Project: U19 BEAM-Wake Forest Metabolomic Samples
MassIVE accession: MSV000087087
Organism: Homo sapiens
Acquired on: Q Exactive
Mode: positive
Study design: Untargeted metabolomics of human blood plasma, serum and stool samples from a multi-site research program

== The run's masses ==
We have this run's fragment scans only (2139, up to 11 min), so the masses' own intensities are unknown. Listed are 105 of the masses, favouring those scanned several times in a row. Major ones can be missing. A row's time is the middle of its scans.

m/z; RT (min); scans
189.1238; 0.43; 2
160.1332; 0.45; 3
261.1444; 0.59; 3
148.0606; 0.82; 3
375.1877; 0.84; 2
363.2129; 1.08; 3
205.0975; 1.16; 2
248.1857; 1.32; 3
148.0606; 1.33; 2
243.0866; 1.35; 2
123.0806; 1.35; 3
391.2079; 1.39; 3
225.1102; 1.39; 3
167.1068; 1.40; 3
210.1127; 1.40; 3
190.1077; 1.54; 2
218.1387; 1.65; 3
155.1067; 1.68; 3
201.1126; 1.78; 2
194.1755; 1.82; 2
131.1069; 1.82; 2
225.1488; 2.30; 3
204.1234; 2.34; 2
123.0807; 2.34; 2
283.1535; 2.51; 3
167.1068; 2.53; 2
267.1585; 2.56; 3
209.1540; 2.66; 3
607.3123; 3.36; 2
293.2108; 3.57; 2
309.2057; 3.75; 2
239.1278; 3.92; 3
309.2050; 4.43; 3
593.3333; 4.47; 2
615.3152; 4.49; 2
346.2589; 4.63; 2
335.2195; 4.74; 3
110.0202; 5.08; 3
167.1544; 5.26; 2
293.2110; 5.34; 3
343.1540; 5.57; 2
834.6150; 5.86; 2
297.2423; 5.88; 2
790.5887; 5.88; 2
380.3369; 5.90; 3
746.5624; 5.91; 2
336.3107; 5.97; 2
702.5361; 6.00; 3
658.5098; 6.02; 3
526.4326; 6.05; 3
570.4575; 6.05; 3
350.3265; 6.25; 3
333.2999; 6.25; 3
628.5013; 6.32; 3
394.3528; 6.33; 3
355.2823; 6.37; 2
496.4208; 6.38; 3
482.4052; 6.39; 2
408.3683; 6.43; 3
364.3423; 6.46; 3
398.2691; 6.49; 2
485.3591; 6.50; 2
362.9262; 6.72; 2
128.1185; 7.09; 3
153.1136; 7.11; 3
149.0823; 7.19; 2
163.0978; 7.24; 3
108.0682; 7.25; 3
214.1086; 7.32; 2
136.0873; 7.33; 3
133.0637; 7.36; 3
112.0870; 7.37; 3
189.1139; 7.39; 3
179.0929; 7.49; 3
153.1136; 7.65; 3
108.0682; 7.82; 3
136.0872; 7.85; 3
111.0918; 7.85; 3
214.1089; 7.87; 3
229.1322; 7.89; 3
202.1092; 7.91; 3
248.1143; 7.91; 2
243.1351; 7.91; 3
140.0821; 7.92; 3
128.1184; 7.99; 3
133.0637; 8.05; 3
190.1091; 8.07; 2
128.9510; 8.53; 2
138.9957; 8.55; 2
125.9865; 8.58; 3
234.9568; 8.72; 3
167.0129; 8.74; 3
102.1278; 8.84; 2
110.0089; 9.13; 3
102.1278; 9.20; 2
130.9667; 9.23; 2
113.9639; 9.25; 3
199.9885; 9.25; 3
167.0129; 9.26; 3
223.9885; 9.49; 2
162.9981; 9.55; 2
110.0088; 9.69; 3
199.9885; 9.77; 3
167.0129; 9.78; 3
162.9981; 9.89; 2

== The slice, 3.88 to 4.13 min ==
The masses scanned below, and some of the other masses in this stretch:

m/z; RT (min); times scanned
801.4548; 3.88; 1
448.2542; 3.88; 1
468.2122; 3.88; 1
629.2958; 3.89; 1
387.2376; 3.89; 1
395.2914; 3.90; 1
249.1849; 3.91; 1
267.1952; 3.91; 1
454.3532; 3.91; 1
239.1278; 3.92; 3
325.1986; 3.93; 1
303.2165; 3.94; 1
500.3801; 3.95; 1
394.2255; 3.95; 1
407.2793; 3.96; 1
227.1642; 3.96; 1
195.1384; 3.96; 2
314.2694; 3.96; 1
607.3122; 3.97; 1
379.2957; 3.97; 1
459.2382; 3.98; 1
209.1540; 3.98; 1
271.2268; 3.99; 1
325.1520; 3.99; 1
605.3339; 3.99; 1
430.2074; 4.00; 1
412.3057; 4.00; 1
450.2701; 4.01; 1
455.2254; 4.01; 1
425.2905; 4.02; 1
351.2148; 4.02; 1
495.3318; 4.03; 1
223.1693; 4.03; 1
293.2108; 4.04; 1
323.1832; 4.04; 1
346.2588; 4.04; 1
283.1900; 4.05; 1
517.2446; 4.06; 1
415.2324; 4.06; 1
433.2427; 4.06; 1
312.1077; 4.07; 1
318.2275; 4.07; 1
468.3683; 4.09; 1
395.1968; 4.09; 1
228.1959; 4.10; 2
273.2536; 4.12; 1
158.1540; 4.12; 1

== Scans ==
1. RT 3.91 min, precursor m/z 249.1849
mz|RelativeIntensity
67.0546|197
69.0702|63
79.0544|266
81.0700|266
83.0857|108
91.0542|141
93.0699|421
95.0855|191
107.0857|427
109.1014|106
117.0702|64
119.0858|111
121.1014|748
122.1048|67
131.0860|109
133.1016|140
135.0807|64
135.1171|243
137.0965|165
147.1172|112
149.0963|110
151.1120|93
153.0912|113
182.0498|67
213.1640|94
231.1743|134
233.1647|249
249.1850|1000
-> The ion is C16H25O2+. Confidence 1.00.
Fragment ions: 249.1850: C16H25O2+ (precursor) | 231.1743: C16H23O+ | 213.1640: C16H21+ | 153.0912: C9H13O2+ | 151.1120: C10H15O+ | 149.0963: C10H13O+ | 147.1172: C11H15+ | 137.0965: C9H13O+ | 135.1171: C10H15+ | 135.0807: C9H11O+ | 133.1016: C10H13+ | 131.0860: C10H11+ | 121.1014: C9H13+ | 119.0858: C9H11+ | 117.0702: C9H9+ | 109.1014: C8H13+ | 107.0857: C8H11+ | 95.0855: C7H11+ | 93.0699: C7H9+ | 91.0542: C7H7+ | 83.0857: C6H11+ | 81.0700: C6H9+ | 79.0544: C6H7+ | 69.0702: C5H9+ | 67.0546: C5H7+

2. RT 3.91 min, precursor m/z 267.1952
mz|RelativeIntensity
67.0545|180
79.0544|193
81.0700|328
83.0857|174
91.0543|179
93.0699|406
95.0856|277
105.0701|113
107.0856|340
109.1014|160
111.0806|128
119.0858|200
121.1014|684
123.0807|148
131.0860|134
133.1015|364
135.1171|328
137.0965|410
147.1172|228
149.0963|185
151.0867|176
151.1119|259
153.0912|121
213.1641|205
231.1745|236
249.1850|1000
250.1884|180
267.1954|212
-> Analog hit: FA 18:2;O3 | [M+H-2H2O]+ | delta -26.0157 | -C2H2. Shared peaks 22, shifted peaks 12. Ion formula C16H27O3+. Treat the relationship as a lead only.
Fragment ions: 267.1954: C16H27O3+ (precursor) | 249.1850: C16H25O2+ | 231.1745: C16H23O+ | 213.1641: C16H21+ | 151.1119: C10H15O+ | 149.0963: C10H13O+ | 147.1172: C11H15+ | 137.0965: C9H13O+ | 135.1171: C10H15+ | 133.1015: C10H13+ | 131.0860: C10H11+ | 123.0807: C8H11O+ | 121.1014: C9H13+ | 119.0858: C9H11+ | 111.0806: C7H11O+ | 109.1014: C8H13+ | 107.0856: C8H11+ | 105.0701: C8H9+ | 95.0856: C7H11+ | 93.0699: C7H9+ | 91.0543: C7H7+ | 83.0857: C6H11+ | 81.0700: C6H9+ | 79.0544: C6H7+ | 67.0545: C5H7+

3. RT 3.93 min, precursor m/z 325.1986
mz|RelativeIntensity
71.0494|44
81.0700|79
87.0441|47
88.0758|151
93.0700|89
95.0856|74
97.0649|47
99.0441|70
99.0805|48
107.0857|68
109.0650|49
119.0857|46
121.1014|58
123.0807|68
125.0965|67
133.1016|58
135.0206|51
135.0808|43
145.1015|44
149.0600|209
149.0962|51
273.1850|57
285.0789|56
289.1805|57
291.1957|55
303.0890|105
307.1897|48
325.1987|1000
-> Ion C16H30NaO5+, likely [M+Na]+ of C16H30O5; structure open. This ion alone may not settle the call. Confidence 0.92.
Fragment ions: 325.1987: C16H30NaO5+ (precursor) | 149.0962: C10H13O+ | 149.0600: C9H9O2+ | 145.1015: C11H13+ | 135.0808: C9H11O+ | 133.1016: C10H13+ | 125.0965: C8H13O+ | 123.0807: C8H11O+ | 121.1014: C9H13+ | 119.0857: C9H11+ | 109.0650: C7H9O+ | 107.0857: C8H11+ | 99.0805: C6H11O+ | 99.0441: C5H7O2+ | 97.0649: C6H9O+ | 95.0856: C7H11+ | 93.0700: C7H9+ | 87.0441: C4H7O2+ | 81.0700: C6H9+ | 71.0494: C4H7O+

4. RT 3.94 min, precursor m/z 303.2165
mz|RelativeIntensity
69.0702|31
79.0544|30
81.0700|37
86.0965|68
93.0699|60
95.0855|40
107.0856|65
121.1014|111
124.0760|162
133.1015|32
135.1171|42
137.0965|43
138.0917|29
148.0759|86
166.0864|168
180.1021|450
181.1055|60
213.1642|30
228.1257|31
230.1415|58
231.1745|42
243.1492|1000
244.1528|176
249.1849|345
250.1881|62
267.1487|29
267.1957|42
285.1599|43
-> Appears at about the same time as scan 3, and together they fit one molecule, C16H30O5, as [M+Na]+ there and [M+H]+ here. So this ion is probably C16H31O5+.

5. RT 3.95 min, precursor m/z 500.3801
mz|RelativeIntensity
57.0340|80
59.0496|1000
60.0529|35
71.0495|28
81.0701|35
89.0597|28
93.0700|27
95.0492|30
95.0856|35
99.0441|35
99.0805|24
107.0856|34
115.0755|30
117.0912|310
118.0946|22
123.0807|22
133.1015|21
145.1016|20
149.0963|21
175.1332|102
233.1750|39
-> [M+NH4]+ of C24H50O9; best candidate, uncertain: PPG (8), CC(O)COC(C)COC(C)COC(C)COC(C)COC(C)COC(C)COC(C)CO. Confidence 0.69. Class: Organooxygen compounds.
Fragment ions: 175.1332: C9H19O3+ | 117.0912: C6H13O2+ | 59.0496: C3H7O+ | 57.0340: C3H5O+
Possible structures for C24H50O9 [M+NH4]+ (probability): PPG (8), CC(O)COC(C)COC(C)COC(C)COC(C)COC(C)COC(C)COC(C)CO 69% | CC(O)COC(C)COC(C)COC(C)COCC(C)OCC(C)OCC(C)OCC(C)O 6% | something else 25%

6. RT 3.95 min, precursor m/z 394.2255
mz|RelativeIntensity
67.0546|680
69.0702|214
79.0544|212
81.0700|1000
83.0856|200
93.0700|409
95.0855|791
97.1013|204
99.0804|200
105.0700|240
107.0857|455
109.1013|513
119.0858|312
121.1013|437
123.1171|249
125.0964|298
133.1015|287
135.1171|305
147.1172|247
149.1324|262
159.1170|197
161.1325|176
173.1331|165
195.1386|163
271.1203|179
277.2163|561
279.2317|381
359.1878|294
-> Ion C18H36NO6S+, likely [M+NH4]+ of C18H32O6S; structure open. Confidence 0.89.
Fragment ions: 195.1386: C12H19O2+ | 173.1331: C13H17+ | 161.1325: C12H17+ | 159.1170: C12H15+ | 149.1324: C11H17+ | 147.1172: C11H15+ | 135.1171: C10H15+ | 133.1015: C10H13+ | 125.0964: C8H13O+ | 123.1171: C9H15+ | 121.1013: C9H13+ | 119.0858: C9H11+ | 109.1013: C8H13+ | 107.0857: C8H11+ | 105.0700: C8H9+ | 99.0804: C6H11O+ | 97.1013: C7H13+ | 95.0855: C7H11+ | 93.0700: C7H9+ | 83.0856: C6H11+ | 81.0700: C6H9+ | 79.0544: C6H7+ | 69.0702: C5H9+ | 67.0546: C5H7+

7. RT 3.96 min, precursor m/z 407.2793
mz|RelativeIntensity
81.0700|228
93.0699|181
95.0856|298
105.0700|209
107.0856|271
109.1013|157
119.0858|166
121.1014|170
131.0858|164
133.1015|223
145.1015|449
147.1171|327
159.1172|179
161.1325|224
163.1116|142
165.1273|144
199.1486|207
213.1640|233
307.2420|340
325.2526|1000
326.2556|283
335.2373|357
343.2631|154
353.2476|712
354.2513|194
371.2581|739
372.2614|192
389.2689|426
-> Ion C24H39O5+, likely [M+H]+ of C24H38O5; structure open. Confidence 0.99.
Fragment ions: 389.2689: C24H37O4+ | 371.2581: C24H35O3+ | 353.2476: C24H33O2+ | 343.2631: C23H35O2+ | 335.2373: C24H31O+ | 325.2526: C23H33O+ | 307.2420: C23H31+ | 213.1640: C16H21+ | 199.1486: C15H19+ | 165.1273: C11H17O+ | 163.1116: C11H15O+ | 161.1325: C12H17+ | 159.1172: C12H15+ | 147.1171: C11H15+ | 145.1015: C11H13+ | 133.1015: C10H13+ | 131.0858: C10H11+ | 121.1014: C9H13+ | 119.0858: C9H11+ | 109.1013: C8H13+ | 107.0856: C8H11+ | 105.0700: C8H9+ | 95.0856: C7H11+ | 93.0699: C7H9+ | 81.0700: C6H9+

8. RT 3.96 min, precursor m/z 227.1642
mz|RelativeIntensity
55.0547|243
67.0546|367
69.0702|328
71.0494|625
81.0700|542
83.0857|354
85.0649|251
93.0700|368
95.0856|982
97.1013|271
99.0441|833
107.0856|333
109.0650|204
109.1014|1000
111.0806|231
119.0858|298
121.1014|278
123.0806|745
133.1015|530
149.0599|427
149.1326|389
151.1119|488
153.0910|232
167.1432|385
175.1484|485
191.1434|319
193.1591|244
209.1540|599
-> Ion C13H23O3+, likely [M+H]+ of C13H22O3; structure open. Confidence 0.92.
Fragment ions: 209.1540: C13H21O2+ | 191.1434: C13H19O+ | 167.1432: C11H19O+ | 153.0910: C9H13O2+ | 151.1119: C10H15O+ | 149.1326: C11H17+ | 133.1015: C10H13+ | 123.0806: C8H11O+ | 121.1014: C9H13+ | 119.0858: C9H11+ | 111.0806: C7H11O+ | 109.1014: C8H13+ | 109.0650: C7H9O+ | 107.0856: C8H11+ | 99.0441: C5H7O2+ | 97.1013: C7H13+ | 95.0856: C7H11+ | 93.0700: C7H9+ | 85.0649: C5H9O+ | 83.0857: C6H11+ | 81.0700: C6H9+ | 71.0494: C4H7O+ | 69.0702: C5H9+ | 67.0546: C5H7+ | 55.0547: C4H7+

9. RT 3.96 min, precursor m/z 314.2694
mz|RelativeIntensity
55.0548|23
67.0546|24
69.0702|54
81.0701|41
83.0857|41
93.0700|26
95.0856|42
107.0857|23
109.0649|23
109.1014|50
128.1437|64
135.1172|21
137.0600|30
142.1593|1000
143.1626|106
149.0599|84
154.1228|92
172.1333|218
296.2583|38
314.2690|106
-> The ion is C18H36NO3+. Confidence 0.99.
Fragment ions: 314.2690: C18H36NO3+ (precursor) | 172.1333: C9H18NO2+ | 154.1228: C9H16NO+ | 142.1593: C9H20N+ | 128.1437: C8H18N+ | 109.1014: C8H13+ | 95.0856: C7H11+ | 83.0857: C6H11+ | 81.0701: C6H9+ | 69.0702: C5H9+

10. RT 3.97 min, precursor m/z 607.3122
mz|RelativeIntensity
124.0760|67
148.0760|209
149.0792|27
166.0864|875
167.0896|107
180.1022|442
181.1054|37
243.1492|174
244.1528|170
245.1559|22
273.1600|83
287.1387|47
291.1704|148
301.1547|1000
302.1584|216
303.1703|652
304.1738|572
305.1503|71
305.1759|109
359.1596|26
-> The ion is C33H43N4O7+. Confidence 0.97.
Fragment ions: 305.1503: C16H21N2O4+ | 303.1703: C17H23N2O3+ | 301.1547: C17H21N2O3+ | 291.1704: C16H23N2O3+ | 287.1387: C16H19N2O3+ | 273.1600: C16H21N2O2+ | 243.1492: C15H19N2O+ | 180.1022: C10H14NO2+ | 166.0864: C9H12NO2+ | 148.0760: C9H10NO+ | 124.0760: C7H10NO+

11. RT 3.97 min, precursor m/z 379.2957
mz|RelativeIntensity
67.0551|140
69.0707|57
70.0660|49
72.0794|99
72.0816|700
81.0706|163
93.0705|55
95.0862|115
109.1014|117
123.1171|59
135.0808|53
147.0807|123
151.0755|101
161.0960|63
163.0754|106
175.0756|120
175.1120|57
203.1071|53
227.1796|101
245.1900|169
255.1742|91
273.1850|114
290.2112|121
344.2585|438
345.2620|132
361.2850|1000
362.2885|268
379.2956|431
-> Ion C22H39N2O3+, likely [M+H]+ of C22H38N2O3; structure open. Confidence 0.86.
Fragment ions: 379.2956: C22H39N2O3+ (precursor) | 361.2850: C22H37N2O2+ | 344.2585: C22H34NO2+ | 290.2112: C18H28NO2+ | 245.1900: C17H25O+ | 203.1071: C13H15O2+ | 175.1120: C12H15O+ | 175.0756: C11H11O2+ | 163.0754: C10H11O2+ | 161.0960: C11H13O+ | 151.0755: C9H11O2+ | 147.0807: C10H11O+ | 135.0808: C9H11O+ | 123.1171: C9H15+ | 109.1014: C8H13+ | 95.0862: C7H11+ | 93.0705: C7H9+ | 81.0706: C6H9+ | 72.0816: C4H10N+ | 70.0660: C4H8N+ | 69.0707: C5H9+ | 67.0551: C5H7+

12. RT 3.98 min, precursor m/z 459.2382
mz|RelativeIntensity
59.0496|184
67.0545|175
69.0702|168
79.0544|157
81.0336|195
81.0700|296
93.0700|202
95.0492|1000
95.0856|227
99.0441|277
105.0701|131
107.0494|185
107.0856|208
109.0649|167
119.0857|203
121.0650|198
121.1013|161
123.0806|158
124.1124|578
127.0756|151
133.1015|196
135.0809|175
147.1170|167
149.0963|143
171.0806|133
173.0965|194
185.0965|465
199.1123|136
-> Ion C26H35O7+, likely [M+H]+ of C26H34O7; structure open. Confidence 0.86.
Fragment ions: 199.1123: C14H15O+ | 185.0965: C13H13O+ | 173.0965: C12H13O+ | 171.0806: C12H11O+ | 149.0963: C10H13O+ | 147.1170: C11H15+ | 135.0809: C9H11O+ | 133.1015: C10H13+ | 127.0756: C7H11O2+ | 123.0806: C8H11O+ | 121.1013: C9H13+ | 121.0650: C8H9O+ | 119.0857: C9H11+ | 109.0649: C7H9O+ | 107.0856: C8H11+ | 107.0494: C7H7O+ | 105.0701: C8H9+ | 99.0441: C5H7O2+ | 95.0856: C7H11+ | 95.0492: C6H7O+ | 93.0700: C7H9+ | 81.0700: C6H9+ | 81.0336: C5H5O+ | 79.0544: C6H7+ | 69.0702: C5H9+ | 67.0545: C5H7+ | 59.0496: C3H7O+

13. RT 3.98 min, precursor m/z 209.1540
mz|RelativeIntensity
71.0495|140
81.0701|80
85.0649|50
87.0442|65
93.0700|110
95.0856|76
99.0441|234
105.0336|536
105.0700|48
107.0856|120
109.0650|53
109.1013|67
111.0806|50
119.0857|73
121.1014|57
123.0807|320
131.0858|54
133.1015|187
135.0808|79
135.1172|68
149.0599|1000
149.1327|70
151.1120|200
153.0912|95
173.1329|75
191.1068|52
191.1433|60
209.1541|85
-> Appears at about the same time as scan 8, and the two masses fit one molecule, C13H22O3, as [M+H]+ there and [M+H-H2O]+ here. The ion is then C13H21O2+.
Fragment ions: 209.1541: C13H21O2+ (precursor) | 191.1433: C13H19O+ | 173.1329: C13H17+ | 153.0912: C9H13O2+ | 151.1120: C10H15O+ | 149.1327: C11H17+ | 135.1172: C10H15+ | 135.0808: C9H11O+ | 133.1015: C10H13+ | 131.0858: C10H11+ | 123.0807: C8H11O+ | 121.1014: C9H13+ | 119.0857: C9H11+ | 111.0806: C7H11O+ | 109.1013: C8H13+ | 109.0650: C7H9O+ | 107.0856: C8H11+ | 105.0700: C8H9+ | 105.0336: C7H5O+ | 99.0441: C5H7O2+ | 95.0856: C7H11+ | 93.0700: C7H9+ | 87.0442: C4H7O2+ | 85.0649: C5H9O+ | 81.0701: C6H9+ | 71.0495: C4H7O+
Possible structures for C13H20O2 [M+H]+ (probability): CC(=O)C=CC12OC1(C)CCCC2(C)C 6% | CC1=CC(=O)CC(C)(C)C1C=CC(C)O 6% | something else 88%

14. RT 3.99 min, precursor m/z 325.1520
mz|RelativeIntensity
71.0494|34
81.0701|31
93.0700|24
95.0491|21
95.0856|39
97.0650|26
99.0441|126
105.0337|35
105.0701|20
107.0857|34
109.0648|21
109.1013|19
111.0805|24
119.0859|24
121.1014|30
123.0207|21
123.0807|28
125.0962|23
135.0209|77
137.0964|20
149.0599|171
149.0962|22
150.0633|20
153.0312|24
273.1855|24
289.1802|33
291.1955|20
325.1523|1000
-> Ion C17H22N2NaO3+, likely [M+Na]+ of C17H22N2O3; structure open. This ion alone may not settle the call. Confidence 0.90.
Fragment ions: 325.1523: C17H22N2NaO3+ (precursor) | 153.0312: C9H6NaO+ | 149.0962: C10H13O+ | 149.0599: C9H9O2+ | 137.0964: C9H13O+ | 125.0962: C8H13O+ | 123.0807: C8H11O+ | 121.1014: C9H13+ | 119.0859: C9H11+ | 111.0805: C7H11O+ | 109.1013: C8H13+ | 109.0648: C7H9O+ | 107.0857: C8H11+ | 105.0701: C8H9+ | 105.0337: C7H5O+ | 99.0441: C5H7O2+ | 97.0650: C6H9O+ | 95.0856: C7H11+ | 95.0491: C6H7O+ | 93.0700: C7H9+ | 81.0701: C6H9+ | 71.0494: C4H7O+

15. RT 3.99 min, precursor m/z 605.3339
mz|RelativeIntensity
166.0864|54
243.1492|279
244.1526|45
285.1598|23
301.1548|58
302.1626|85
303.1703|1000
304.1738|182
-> Comes out with scan 14, and together they fit one molecule, C17H22N2O3, as [M+Na]+ there and [2M+H]+ here. That would make the ion C34H45N4O6+.
Fragment ions: 303.1703: C17H23N2O3+ | 301.1548: C17H21N2O3+ | 243.1492: C15H19N2O+ | 166.0864: C9H12NO2+

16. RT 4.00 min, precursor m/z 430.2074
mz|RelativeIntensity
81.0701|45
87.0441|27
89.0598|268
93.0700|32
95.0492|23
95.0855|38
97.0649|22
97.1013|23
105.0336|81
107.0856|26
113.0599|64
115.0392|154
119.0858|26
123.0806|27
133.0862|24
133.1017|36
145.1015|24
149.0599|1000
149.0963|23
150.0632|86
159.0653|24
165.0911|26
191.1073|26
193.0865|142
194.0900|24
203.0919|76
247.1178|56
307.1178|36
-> Ion C20H32NO9+, likely [M+NH4]+ of C20H28O9; structure open. Confidence 0.93.
Fragment ions: 247.1178: C11H19O6+ | 203.0919: C9H15O5+ | 193.0865: C11H13O3+ | 149.0599: C9H9O2+ | 115.0392: C5H7O3+ | 113.0599: C6H9O2+ | 105.0336: C7H5O+ | 89.0598: C4H9O2+ | 81.0701: C6H9+
Possible structures for C20H28O9 [M+NH4]+ (probability): O=C(CCCC(=O)OCCOCCOC(=O)c1ccccc1)OCCOCCO (in silico) 13% | something else 87%

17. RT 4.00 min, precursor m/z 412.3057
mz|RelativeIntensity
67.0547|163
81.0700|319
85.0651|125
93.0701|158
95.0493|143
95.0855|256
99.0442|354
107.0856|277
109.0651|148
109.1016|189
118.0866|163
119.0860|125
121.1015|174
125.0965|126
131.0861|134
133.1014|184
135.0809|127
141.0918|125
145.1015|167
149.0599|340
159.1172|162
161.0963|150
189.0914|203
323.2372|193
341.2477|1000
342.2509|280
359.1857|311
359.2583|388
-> Ion C23H42NO5+, likely [M+NH4]+ of C23H38O5; structure open. Confidence 0.84.
Fragment ions: 359.2583: C23H35O3+ | 341.2477: C23H33O2+ | 323.2372: C23H31O+ | 189.0914: C12H13O2+ | 161.0963: C11H13O+ | 159.1172: C12H15+ | 149.0599: C9H9O2+ | 145.1015: C11H13+ | 141.0918: C8H13O2+ | 135.0809: C9H11O+ | 133.1014: C10H13+ | 131.0861: C10H11+ | 125.0965: C8H13O+ | 121.1015: C9H13+ | 119.0860: C9H11+ | 109.1016: C8H13+ | 109.0651: C7H9O+ | 107.0856: C8H11+ | 99.0442: C5H7O2+ | 95.0855: C7H11+ | 95.0493: C6H7O+ | 93.0701: C7H9+ | 85.0651: C5H9O+ | 81.0700: C6H9+ | 67.0547: C5H7+
Possible structures for C23H38O5 [M+NH4]+ (probability): Butaprost (free acid), CCCC1(C(O)CC=CC2C(O)CC(=O)C2CCCCCCC(=O)O)CCC1 35% | Gemeprost, CCCCC(C)(C)C(O)C=CC1C(O)CC(=O)C1CCCCC=CC(=O)OC 9% | CC(CCC(=O)O)C1CCC2C1C(O)CC1C2C(O)CC2CC(O)CCC21C 8% | CCCCC(O)(CC=CC1C(O)CC(O)C1CC=CCCCC(=O)O)C1CC1 5% | C#CCC(O)(CC=CC1C(O)CC(O)C1CCCCCCC(=O)O)CCCC 5% | something else 38%

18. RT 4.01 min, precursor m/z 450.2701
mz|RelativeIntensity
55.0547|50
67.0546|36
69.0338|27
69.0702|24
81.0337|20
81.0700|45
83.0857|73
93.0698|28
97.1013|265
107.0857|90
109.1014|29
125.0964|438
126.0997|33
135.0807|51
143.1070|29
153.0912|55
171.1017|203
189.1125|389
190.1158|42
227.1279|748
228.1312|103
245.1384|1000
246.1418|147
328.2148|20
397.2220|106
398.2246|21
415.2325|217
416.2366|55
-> Tentative composition C21H40NO9+.
Fragment ions: 415.2325: C21H35O8+ | 397.2220: C21H33O7+ | 245.1384: C12H21O5+ | 227.1279: C12H19O4+ | 189.1125: C9H17O4+ | 171.1017: C9H15O3+ | 153.0912: C9H13O2+ | 135.0807: C9H11O+ | 125.0964: C8H13O+ | 107.0857: C8H11+ | 97.1013: C7H13+ | 83.0857: C6H11+ | 81.0700: C6H9+ | 55.0547: C4H7+

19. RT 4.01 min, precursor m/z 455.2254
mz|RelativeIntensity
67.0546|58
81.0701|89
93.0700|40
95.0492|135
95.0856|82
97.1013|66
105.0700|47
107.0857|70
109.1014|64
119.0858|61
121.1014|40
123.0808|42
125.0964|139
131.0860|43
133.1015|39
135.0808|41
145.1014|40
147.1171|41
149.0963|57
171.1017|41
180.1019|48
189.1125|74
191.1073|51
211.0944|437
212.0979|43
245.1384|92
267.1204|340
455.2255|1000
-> Tentative composition C21H36NaO9+.
Fragment ions: 455.2255: C21H36NaO9+ (precursor) | 267.1204: C12H20NaO5+ | 245.1384: C12H21O5+ | 211.0944: C9H16NaO4+ | 191.1073: C12H15O2+ | 189.1125: C9H17O4+ | 171.1017: C9H15O3+ | 149.0963: C10H13O+ | 147.1171: C11H15+ | 145.1014: C11H13+ | 135.0808: C9H11O+ | 133.1015: C10H13+ | 131.0860: C10H11+ | 125.0964: C8H13O+ | 123.0808: C8H11O+ | 121.1014: C9H13+ | 119.0858: C9H11+ | 109.1014: C8H13+ | 107.0857: C8H11+ | 105.0700: C8H9+ | 97.1013: C7H13+ | 95.0856: C7H11+ | 95.0492: C6H7O+ | 93.0700: C7H9+ | 81.0701: C6H9+ | 67.0546: C5H7+

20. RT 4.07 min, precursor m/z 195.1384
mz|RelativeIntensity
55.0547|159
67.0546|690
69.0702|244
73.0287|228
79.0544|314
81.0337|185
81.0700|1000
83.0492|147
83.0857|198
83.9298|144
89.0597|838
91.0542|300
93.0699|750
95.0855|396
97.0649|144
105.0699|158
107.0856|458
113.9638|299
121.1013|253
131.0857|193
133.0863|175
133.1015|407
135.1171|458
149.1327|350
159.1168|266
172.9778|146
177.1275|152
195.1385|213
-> The ion is C12H19O2+. Confidence 1.00.
Fragment ions: 195.1385: C12H19O2+ (precursor) | 177.1275: C12H17O+ | 159.1168: C12H15+ | 149.1327: C11H17+ | 135.1171: C10H15+ | 133.1015: C10H13+ | 131.0857: C10H11+ | 121.1013: C9H13+ | 107.0856: C8H11+ | 105.0699: C8H9+ | 97.0649: C6H9O+ | 95.0855: C7H11+ | 93.0699: C7H9+ | 91.0542: C7H7+ | 83.0857: C6H11+ | 83.0492: C5H7O+ | 81.0700: C6H9+ | 81.0337: C5H5O+ | 79.0544: C6H7+ | 73.0287: C3H5O2+ | 69.0702: C5H9+ | 67.0546: C5H7+ | 55.0547: C4H7+

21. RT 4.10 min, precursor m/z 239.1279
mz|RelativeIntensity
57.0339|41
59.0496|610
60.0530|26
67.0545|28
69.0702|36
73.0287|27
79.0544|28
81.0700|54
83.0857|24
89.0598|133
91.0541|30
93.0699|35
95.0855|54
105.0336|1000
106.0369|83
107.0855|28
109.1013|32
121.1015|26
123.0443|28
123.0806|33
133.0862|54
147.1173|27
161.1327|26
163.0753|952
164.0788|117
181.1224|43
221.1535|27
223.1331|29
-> Ion C13H19O4+, likely [M+H]+ of C13H18O4; structure open. Confidence 0.97.
Fragment ions: 181.1224: C11H17O2+ | 163.0753: C10H11O2+ | 133.0862: C6H13O3+ | 105.0336: C7H5O+ | 95.0855: C7H11+ | 89.0598: C4H9O2+ | 81.0700: C6H9+ | 59.0496: C3H7O+ | 57.0339: C3H5O+
Possible structures for C13H18O4 [M+H]+ (probability): 1-(2-hydroxypropoxy)propan-2-yl benzoate, CC(O)COCC(C)OC(=O)c1ccccc1 10% | something else 90%

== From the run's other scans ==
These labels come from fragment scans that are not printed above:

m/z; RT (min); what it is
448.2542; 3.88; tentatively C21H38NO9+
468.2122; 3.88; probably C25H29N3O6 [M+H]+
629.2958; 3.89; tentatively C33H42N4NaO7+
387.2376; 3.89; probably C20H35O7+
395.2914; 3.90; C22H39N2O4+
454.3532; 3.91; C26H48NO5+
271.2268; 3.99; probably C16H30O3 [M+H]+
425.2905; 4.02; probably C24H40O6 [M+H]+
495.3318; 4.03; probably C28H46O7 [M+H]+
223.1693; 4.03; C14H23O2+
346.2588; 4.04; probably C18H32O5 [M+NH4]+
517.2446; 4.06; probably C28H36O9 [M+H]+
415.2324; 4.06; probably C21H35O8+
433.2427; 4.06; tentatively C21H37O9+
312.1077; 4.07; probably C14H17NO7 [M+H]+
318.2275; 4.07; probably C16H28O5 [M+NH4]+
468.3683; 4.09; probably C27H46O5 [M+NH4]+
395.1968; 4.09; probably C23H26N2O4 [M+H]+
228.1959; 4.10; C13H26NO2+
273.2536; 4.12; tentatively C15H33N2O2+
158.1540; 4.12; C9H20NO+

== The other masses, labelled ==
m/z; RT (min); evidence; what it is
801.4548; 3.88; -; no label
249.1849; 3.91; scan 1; C16H25O2+
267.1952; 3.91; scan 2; C16H27O3+
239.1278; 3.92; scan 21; probably C13H18O4 [M+H]+
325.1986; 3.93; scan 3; probably C16H30O5 [M+Na]+
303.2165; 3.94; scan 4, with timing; probably [M+H]+ of the molecule that gives 325.1986 (C16H30O5)
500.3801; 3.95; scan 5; tentatively PPG (8), C24H50O9 [M+NH4]+, usually a lab contaminant
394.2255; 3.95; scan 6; probably C18H32O6S [M+NH4]+
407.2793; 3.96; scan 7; probably C24H38O5 [M+H]+
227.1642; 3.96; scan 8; probably C13H22O3 [M+H]+
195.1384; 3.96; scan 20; C12H19O2+
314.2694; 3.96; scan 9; C18H36NO3+
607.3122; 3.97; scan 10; C33H43N4O7+
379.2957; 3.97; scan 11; probably C22H38N2O3 [M+H]+
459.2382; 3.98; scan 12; probably C26H34O7 [M+H]+
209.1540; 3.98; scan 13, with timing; probably [M+H-H2O]+ of the molecule that gives 227.1642 (C13H22O3)
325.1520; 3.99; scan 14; probably C17H22N2O3 [M+Na]+
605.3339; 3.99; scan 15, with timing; probably [2M+H]+ of the molecule that gives 325.1520 (C17H22N2O3)
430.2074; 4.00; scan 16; probably C20H28O9 [M+NH4]+
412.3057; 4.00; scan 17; probably C23H38O5 [M+NH4]+
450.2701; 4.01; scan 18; tentatively C21H40NO9+
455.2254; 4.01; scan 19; tentatively C21H36NaO9+
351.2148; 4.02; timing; probably [M+Na]+ of the molecule that gives 346.2588 (C18H32O5)
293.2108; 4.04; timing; probably [M+H-2H2O]+ of the molecule that gives 346.2588 (C18H32O5)
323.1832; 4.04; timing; probably [M+Na]+ of the molecule that gives 318.2275 (C16H28O5)
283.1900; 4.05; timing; probably [M+H-H2O]+ of the molecule that gives 318.2275 (C16H28O5)

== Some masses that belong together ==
- At 3.93 min, 2 masses probably come from one molecule, C16H30O5: 325.1986 [M+Na]+ and 303.2165 [M+H]+.
- At 3.96 min, 2 masses probably come from one molecule, C13H22O3: 227.1642 [M+H]+ and 209.1540 [M+H-H2O]+.
- At 3.99 min, 2 masses probably come from one molecule, C17H22N2O3: 325.1520 [M+Na]+ and 605.3339 [2M+H]+.
- At 4.04 min, 3 masses probably come from one molecule, C18H32O5: 346.2588 [M+NH4]+, 351.2148 [M+Na]+ and 293.2108 [M+H-2H2O]+.
- At 4.07 min, 3 masses probably come from one molecule, C16H28O5: 318.2275 [M+NH4]+, 323.1832 [M+Na]+ and 283.1900 [M+H-H2O]+.